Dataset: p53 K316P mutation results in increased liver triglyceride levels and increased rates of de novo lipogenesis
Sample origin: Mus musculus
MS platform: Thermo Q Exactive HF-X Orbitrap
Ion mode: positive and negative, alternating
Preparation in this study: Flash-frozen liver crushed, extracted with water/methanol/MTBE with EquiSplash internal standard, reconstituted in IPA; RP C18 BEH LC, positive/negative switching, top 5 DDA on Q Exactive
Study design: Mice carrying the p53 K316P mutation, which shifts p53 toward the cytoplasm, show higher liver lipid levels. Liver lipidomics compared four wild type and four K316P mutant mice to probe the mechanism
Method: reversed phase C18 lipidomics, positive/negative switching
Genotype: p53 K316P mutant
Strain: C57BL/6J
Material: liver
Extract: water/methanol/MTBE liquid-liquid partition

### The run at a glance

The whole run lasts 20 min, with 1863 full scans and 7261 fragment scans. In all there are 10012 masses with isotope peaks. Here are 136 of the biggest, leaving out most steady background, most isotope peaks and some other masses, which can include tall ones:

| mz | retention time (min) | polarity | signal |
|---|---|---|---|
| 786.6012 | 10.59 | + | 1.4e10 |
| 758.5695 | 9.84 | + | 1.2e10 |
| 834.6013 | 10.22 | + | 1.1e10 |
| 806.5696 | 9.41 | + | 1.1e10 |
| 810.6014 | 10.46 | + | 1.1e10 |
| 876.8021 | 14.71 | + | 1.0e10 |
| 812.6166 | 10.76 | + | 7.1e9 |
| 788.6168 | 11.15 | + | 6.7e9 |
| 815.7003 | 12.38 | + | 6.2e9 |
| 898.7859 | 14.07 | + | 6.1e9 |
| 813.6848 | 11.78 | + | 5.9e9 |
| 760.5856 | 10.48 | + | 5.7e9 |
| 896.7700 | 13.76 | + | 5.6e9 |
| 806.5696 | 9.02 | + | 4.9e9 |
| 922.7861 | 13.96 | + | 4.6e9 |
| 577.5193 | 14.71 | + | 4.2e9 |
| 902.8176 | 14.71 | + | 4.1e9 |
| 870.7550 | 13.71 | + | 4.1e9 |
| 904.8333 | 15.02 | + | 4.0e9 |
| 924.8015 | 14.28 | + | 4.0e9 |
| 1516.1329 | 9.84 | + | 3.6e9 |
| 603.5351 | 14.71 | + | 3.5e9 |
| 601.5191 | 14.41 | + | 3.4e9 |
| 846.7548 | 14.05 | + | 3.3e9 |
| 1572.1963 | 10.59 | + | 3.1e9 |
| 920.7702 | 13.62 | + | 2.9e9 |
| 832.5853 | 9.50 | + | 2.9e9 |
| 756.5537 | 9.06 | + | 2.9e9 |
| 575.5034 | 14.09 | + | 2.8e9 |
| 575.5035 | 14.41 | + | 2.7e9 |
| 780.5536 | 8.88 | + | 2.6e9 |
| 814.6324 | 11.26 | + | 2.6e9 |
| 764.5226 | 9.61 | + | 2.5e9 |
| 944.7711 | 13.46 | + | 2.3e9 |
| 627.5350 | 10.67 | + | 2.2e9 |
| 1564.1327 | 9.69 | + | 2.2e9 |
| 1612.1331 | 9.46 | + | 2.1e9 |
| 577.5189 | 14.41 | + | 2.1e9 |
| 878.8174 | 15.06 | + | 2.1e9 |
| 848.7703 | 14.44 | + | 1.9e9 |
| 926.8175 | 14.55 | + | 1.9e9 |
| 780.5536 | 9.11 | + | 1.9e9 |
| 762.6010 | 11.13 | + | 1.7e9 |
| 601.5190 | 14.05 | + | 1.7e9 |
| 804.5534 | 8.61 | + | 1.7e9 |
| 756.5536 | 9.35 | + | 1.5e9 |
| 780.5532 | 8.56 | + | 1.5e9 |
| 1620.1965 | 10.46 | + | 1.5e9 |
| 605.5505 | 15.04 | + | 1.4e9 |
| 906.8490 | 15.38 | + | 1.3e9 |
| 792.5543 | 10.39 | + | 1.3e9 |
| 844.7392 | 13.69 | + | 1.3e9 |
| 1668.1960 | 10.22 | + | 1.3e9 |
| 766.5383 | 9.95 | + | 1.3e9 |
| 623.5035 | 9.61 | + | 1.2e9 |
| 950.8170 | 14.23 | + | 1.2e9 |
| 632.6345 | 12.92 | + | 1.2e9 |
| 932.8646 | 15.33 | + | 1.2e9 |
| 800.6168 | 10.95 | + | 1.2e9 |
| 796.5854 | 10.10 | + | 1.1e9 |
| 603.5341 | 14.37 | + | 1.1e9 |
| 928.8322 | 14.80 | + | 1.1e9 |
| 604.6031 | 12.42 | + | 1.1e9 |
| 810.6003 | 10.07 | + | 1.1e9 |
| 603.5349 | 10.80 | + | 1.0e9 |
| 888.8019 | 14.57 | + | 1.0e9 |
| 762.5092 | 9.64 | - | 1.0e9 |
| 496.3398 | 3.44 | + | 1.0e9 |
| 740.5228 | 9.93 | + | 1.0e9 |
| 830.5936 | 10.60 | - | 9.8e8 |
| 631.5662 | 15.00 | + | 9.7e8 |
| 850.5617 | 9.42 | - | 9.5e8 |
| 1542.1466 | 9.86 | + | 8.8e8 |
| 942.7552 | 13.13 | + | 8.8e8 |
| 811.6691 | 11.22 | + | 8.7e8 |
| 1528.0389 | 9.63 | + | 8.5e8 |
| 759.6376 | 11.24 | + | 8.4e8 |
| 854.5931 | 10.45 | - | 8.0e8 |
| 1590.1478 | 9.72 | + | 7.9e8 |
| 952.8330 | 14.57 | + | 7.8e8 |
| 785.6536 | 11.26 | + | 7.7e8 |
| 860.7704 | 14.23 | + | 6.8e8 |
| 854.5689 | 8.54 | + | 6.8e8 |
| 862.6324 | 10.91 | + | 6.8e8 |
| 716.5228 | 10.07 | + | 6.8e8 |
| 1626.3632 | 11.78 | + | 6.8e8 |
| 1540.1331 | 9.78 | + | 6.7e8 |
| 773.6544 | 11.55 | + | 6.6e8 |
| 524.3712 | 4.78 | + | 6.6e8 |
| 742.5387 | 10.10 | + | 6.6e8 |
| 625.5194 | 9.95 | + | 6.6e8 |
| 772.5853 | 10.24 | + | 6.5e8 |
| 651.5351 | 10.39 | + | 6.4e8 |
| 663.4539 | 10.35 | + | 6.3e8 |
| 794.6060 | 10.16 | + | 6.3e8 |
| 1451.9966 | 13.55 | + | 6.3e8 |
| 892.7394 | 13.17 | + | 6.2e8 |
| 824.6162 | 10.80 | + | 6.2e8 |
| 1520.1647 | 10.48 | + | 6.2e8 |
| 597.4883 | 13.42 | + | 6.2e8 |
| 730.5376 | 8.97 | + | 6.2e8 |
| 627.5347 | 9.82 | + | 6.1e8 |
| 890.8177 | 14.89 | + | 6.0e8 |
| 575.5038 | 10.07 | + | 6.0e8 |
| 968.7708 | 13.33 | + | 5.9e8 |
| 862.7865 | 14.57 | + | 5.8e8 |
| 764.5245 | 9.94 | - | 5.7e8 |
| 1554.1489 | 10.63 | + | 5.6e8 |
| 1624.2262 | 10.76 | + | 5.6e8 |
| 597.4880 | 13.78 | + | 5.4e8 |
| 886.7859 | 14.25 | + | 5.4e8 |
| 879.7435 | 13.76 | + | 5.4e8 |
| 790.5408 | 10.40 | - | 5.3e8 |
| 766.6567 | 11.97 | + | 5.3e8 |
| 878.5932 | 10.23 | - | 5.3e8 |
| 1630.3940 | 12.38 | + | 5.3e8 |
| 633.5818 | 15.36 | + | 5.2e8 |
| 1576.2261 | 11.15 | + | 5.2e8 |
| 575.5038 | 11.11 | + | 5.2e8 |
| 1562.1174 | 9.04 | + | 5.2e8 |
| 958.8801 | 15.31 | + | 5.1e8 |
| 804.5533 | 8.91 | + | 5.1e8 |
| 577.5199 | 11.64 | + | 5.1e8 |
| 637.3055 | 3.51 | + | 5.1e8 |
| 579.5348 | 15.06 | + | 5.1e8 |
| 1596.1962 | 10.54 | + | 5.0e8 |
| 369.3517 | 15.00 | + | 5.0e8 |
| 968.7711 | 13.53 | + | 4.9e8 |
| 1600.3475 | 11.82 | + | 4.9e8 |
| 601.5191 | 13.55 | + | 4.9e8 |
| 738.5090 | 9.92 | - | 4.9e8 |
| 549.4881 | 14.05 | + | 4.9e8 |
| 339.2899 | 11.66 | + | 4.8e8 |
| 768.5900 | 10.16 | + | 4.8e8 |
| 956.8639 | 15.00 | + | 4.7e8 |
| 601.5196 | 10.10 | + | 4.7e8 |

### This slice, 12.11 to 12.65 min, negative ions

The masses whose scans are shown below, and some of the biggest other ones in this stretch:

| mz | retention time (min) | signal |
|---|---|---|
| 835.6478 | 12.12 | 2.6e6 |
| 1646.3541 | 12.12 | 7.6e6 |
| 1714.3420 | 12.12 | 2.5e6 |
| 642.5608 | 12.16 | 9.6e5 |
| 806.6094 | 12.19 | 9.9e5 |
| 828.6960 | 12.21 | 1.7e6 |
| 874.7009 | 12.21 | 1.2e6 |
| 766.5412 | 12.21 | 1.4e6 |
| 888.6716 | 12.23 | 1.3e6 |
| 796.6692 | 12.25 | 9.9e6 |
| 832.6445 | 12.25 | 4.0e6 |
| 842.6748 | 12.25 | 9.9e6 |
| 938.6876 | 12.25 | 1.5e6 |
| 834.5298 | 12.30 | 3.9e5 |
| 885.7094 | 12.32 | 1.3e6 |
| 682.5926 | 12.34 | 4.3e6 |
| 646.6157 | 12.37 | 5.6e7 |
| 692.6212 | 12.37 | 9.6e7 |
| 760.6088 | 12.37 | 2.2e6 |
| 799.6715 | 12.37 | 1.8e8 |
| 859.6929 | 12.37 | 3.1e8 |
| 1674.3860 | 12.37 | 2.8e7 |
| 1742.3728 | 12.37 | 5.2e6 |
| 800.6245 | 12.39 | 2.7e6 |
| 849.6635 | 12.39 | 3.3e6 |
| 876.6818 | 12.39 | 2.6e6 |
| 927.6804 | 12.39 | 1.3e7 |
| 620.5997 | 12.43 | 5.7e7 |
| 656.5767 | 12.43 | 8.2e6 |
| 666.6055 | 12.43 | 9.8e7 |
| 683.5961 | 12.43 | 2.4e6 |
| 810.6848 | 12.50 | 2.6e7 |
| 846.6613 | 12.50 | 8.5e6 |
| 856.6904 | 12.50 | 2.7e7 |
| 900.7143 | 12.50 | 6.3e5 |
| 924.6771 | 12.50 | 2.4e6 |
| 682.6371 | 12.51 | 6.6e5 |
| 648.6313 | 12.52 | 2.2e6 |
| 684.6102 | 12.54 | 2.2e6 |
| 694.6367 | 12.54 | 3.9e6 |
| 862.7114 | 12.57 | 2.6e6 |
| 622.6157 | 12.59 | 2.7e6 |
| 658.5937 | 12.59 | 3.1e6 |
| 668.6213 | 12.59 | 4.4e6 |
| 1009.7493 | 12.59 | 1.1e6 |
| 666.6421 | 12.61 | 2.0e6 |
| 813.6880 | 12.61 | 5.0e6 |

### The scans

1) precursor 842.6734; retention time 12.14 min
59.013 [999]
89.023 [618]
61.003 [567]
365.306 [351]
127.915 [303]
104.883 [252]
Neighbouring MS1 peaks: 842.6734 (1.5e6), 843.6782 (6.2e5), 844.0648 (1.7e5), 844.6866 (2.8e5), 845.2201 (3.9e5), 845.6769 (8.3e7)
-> Ion formula probably C48H92NO10-.

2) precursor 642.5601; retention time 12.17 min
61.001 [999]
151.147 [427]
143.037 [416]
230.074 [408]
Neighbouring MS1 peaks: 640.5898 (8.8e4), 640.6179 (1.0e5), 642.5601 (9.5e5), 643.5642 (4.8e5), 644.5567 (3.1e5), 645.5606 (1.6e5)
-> Ion formula probably C39H77ClNO3-. Another ion of the same compound would help confirm this. Some main peaks are unassigned, so the spectrum may be mixed.

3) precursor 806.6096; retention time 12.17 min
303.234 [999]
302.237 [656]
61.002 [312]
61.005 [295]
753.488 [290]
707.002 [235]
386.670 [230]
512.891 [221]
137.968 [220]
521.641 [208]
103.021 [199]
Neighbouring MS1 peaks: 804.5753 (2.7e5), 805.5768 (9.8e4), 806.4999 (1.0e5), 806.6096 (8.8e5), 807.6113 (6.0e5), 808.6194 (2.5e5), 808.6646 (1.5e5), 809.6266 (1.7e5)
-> Ion formula probably C47H85NO7P-. This scan alone may not settle the call. Some main peaks are unassigned, so the spectrum may be mixed.

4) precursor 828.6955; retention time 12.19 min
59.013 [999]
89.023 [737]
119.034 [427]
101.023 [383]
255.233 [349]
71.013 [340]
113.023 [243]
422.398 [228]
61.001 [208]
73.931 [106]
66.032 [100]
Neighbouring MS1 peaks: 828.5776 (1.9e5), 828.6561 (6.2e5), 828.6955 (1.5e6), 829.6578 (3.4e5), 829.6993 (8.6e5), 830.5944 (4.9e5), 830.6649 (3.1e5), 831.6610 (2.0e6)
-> Ion formula probably C48H94NO9-. Another ion of the same compound would help confirm this.

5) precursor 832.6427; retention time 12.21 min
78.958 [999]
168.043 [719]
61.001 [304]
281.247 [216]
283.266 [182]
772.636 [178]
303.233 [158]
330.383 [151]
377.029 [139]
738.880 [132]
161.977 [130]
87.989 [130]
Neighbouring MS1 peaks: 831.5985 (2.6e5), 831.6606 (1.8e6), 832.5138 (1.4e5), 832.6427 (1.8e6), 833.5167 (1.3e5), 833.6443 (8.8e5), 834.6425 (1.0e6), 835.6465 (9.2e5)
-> Elutes with scan 1, and together they fit one molecule, C47H91NO8, as [M+HCOO]- there and [M+Cl]- here. Going by this scan only: Ion formula probably C46H91NO9P-.

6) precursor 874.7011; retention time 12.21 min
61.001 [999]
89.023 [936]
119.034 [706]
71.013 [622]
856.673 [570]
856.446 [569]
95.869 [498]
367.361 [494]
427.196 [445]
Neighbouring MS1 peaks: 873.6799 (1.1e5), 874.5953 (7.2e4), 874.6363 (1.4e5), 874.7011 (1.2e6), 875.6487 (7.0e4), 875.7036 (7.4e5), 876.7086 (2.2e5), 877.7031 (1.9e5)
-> Ion formula probably C49H96NO11-.

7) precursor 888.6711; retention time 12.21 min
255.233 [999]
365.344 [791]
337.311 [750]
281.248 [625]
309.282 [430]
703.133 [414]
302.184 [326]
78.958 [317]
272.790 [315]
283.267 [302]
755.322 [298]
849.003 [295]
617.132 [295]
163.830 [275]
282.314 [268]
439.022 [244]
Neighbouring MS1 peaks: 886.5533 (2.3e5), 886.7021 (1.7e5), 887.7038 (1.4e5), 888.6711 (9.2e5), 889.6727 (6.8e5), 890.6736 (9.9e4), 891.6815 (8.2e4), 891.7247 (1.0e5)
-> Ion formula probably C49H95NO10P-.

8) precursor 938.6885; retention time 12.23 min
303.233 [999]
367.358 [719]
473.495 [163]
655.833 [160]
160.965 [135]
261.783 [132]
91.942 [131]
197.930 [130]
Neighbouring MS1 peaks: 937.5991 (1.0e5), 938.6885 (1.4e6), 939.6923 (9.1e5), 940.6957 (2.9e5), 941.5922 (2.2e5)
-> Tentatively the lipid PC 44:4 (C52H96NO8P, [M+HCOO]-). This scan alone may not settle the call. (p = 0.68).
Assigned peaks: 160.965 C4H2O5P-; 303.233 C20H31O2-; 367.358 C24H47O2-

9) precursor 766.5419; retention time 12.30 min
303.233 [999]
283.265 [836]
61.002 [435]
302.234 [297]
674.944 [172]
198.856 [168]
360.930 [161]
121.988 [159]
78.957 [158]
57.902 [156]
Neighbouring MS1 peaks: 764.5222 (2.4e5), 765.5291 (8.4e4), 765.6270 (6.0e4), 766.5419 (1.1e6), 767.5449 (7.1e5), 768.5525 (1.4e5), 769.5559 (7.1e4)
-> Ion C43H77NO8P-, likely [M-H]- of C43H78NO8P; structure open. This scan alone may not settle the call. (p = 0.76).
Assigned peaks: 283.265 C18H35O2-; 302.234 C16H32NO4-; 303.233 C20H31O2-

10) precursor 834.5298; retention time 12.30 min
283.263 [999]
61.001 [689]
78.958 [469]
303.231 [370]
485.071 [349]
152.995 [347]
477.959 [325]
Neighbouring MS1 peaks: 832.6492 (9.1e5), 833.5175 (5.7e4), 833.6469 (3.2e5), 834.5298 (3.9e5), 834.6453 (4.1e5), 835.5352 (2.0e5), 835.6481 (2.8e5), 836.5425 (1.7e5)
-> Ion formula probably C46H77NO10P-. This scan alone may not settle the call. The spectrum may be mixed.

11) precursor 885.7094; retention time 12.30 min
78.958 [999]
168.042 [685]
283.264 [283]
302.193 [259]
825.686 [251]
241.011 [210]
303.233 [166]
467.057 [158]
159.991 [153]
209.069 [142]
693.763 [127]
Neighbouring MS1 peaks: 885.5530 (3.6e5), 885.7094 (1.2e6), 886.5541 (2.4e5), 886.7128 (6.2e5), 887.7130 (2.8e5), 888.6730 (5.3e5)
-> Composition C50H98N2O8P-; not identified further.

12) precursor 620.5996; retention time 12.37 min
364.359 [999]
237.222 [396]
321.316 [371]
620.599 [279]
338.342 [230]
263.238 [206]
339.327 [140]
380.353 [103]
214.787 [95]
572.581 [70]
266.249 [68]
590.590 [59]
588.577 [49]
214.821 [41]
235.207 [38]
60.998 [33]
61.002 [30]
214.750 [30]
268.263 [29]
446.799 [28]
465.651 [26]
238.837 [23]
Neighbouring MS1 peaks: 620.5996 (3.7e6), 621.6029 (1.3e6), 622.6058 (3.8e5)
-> Tentatively the lipid Cer 40:1;O2 (C40H79NO3, [M-H]-). (p = 0.62).
Assigned peaks: 263.238 C18H31O-; 266.249 C17H32NO-; 321.316 C22H41O-; 339.327 C22H43O2-; 364.359 C24H46NO-; 380.353 C24H46NO2-; 572.581 C39H74NO- (loss of CH4O2); 588.577 C39H74NO2- (loss of CH4O); 590.590 C39H76NO2- (loss of CH2O); 620.599 precursor

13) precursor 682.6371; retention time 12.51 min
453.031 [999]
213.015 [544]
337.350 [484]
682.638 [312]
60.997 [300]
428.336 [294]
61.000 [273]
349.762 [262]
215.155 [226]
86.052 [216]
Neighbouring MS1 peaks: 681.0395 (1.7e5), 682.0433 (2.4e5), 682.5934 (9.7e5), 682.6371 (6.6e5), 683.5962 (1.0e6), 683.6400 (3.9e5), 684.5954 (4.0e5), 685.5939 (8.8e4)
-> Ion formula probably C42H84NO5-. This scan alone may not settle the call. Some main peaks are unassigned, so the spectrum may be mixed. The spectrum may be mixed.

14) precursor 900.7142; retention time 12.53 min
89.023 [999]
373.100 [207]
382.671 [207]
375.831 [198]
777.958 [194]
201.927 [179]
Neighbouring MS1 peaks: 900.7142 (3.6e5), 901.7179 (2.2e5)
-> Ion formula probably C51H98NO11-.

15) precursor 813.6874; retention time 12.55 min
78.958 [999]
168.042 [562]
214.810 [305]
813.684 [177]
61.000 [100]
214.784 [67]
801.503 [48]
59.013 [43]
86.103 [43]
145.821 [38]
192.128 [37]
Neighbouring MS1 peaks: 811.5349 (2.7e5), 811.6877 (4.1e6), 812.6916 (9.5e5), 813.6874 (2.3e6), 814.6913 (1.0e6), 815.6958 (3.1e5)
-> Ion formula probably C47H94N2O6P-.

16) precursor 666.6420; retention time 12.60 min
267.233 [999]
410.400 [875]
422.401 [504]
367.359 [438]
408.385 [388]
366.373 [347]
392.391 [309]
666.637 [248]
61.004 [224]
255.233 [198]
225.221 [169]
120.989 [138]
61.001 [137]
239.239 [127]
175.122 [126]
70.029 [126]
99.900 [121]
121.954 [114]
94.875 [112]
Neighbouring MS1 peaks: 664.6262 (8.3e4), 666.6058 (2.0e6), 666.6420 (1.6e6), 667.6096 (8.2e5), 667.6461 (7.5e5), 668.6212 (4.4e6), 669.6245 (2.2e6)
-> Composition C42H84NO4-; not identified further. (p = 0.99) Likely class: Sphingolipids. The spectrum may be mixed.
Assigned peaks: 239.239 C16H31O-; 255.233 C16H31O2-; 367.359 C24H47O2-; 392.391 C26H50NO-; 408.385 C26H50NO2-; 410.400 C26H52NO2-; 422.401 C27H52NO2-; 666.637 precursor

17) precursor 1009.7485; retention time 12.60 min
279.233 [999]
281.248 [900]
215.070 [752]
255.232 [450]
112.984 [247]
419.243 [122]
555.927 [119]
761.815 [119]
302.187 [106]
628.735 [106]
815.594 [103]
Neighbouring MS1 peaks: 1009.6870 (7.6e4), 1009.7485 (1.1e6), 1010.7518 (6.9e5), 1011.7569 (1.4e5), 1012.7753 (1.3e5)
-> Ion C58H106O11P-, likely [M-H]- of C58H107O11P; structure open.

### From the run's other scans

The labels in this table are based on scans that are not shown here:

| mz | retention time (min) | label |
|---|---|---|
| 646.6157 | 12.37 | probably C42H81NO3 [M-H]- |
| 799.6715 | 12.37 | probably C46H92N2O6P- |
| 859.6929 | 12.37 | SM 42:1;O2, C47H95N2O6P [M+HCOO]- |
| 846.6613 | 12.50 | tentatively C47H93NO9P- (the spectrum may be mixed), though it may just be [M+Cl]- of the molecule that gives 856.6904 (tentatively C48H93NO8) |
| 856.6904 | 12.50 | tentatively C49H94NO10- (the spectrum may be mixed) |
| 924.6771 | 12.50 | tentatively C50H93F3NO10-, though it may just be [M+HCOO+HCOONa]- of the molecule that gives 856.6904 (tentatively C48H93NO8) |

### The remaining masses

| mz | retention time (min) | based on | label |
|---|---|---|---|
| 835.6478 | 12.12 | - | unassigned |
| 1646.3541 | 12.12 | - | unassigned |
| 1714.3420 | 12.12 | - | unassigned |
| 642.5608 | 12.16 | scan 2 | tentatively C39H77ClNO3- (the spectrum may be mixed) |
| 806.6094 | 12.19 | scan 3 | tentatively C47H85NO7P- (the spectrum may be mixed) |
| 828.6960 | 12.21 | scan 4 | tentatively C48H94NO9- |
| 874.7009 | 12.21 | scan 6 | tentatively C49H96NO11- |
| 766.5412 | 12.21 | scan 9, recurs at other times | probably C43H78NO8P [M-H]- (perhaps background, or a peak's tail) |
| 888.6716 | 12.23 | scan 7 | tentatively C49H95NO10P- |
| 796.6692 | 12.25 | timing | probably [M-H]- of the molecule that gives 842.6748 (tentatively C47H91NO8) |
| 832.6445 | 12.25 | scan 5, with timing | tentatively C46H91NO9P-, though it may just be [M+Cl]- of the molecule that gives 842.6748 (tentatively C47H91NO8) |
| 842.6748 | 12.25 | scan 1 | tentatively C48H92NO10-, which with 796.6692 fits [M+HCOO]- of C47H91NO8 |
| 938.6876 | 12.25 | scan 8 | tentatively PC 44:4, C52H96NO8P [M+HCOO]- |
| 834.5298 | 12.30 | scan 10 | tentatively C46H77NO10P- (the spectrum may be mixed) |
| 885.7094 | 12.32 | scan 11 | probably C50H98N2O8P- |
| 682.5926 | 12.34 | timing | probably [M+Cl]- of the molecule that gives 646.6157 (C42H81NO3) |
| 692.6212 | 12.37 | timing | probably [M+HCOO]- of the molecule that gives 646.6157 (C42H81NO3) |
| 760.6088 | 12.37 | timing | probably [M+CF3COO]- of the molecule that gives 646.6157 (C42H81NO3) |
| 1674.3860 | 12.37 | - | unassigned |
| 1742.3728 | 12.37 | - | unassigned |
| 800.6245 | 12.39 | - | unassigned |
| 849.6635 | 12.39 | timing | probably [M+Cl]- of the molecule that gives 859.6929 (SM 42:1;O2) |
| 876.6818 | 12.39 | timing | probably [M+NO3]- of the molecule that gives 859.6929 (SM 42:1;O2) |
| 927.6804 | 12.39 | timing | probably [M+HCOO+HCOONa]- of the molecule that gives 859.6929 (SM 42:1;O2) |
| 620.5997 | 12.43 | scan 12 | tentatively Cer 40:1;O2, C40H79NO3 [M-H]- |
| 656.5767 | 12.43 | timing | probably [M+Cl]- of the molecule that gives 620.5997 (tentatively Cer 40:1;O2) |
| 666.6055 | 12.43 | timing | probably [M+HCOO]- of the molecule that gives 620.5997 (tentatively Cer 40:1;O2) |
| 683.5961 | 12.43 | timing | probably [M+NO3]- of the molecule that gives 620.5997 (tentatively Cer 40:1;O2) |
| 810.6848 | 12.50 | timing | probably [M-H]- of the molecule that gives 856.6904 (tentatively C48H93NO8) |
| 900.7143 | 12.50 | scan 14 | tentatively C51H98NO11- |
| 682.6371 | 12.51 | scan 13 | tentatively C42H84NO5- (the spectrum may be mixed) |
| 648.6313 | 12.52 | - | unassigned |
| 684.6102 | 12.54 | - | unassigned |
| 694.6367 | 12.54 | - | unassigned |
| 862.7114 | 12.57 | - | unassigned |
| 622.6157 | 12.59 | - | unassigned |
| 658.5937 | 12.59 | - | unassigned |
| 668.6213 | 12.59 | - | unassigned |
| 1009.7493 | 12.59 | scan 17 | probably C58H107O11P [M-H]- |
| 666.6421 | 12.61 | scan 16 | C42H84NO4- (the spectrum may be mixed) |
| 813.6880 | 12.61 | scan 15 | tentatively C47H94N2O6P- |

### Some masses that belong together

- At 12.25 min, 2 masses probably come from one molecule, C47H91NO8: 842.6748 [M+HCOO]- and 796.6692 [M-H]-.
- At 12.37 min, 4 masses probably come from one molecule, SM 42:1;O2 (C47H95N2O6P): 859.6929 [M+HCOO]-, 849.6635 [M+Cl]-, 876.6818 [M+NO3]- and 927.6804 [M+HCOO+HCOONa]-.
- At 12.37 min, 4 masses probably come from one molecule, C42H81NO3: 646.6157 [M-H]-, 692.6212 [M+HCOO]-, 682.5926 [M+Cl]- and 760.6088 [M+CF3COO]-.
- At 12.43 min, 4 masses probably come from one molecule, tentatively Cer 40:1;O2 (C40H79NO3): 620.5997 [M-H]-, 666.6055 [M+HCOO]-, 656.5767 [M+Cl]- and 683.5961 [M+NO3]-.
- At 12.50 min, 2 masses probably come from one molecule, C48H93NO8: 856.6904 [M+HCOO]- and 810.6848 [M-H]-.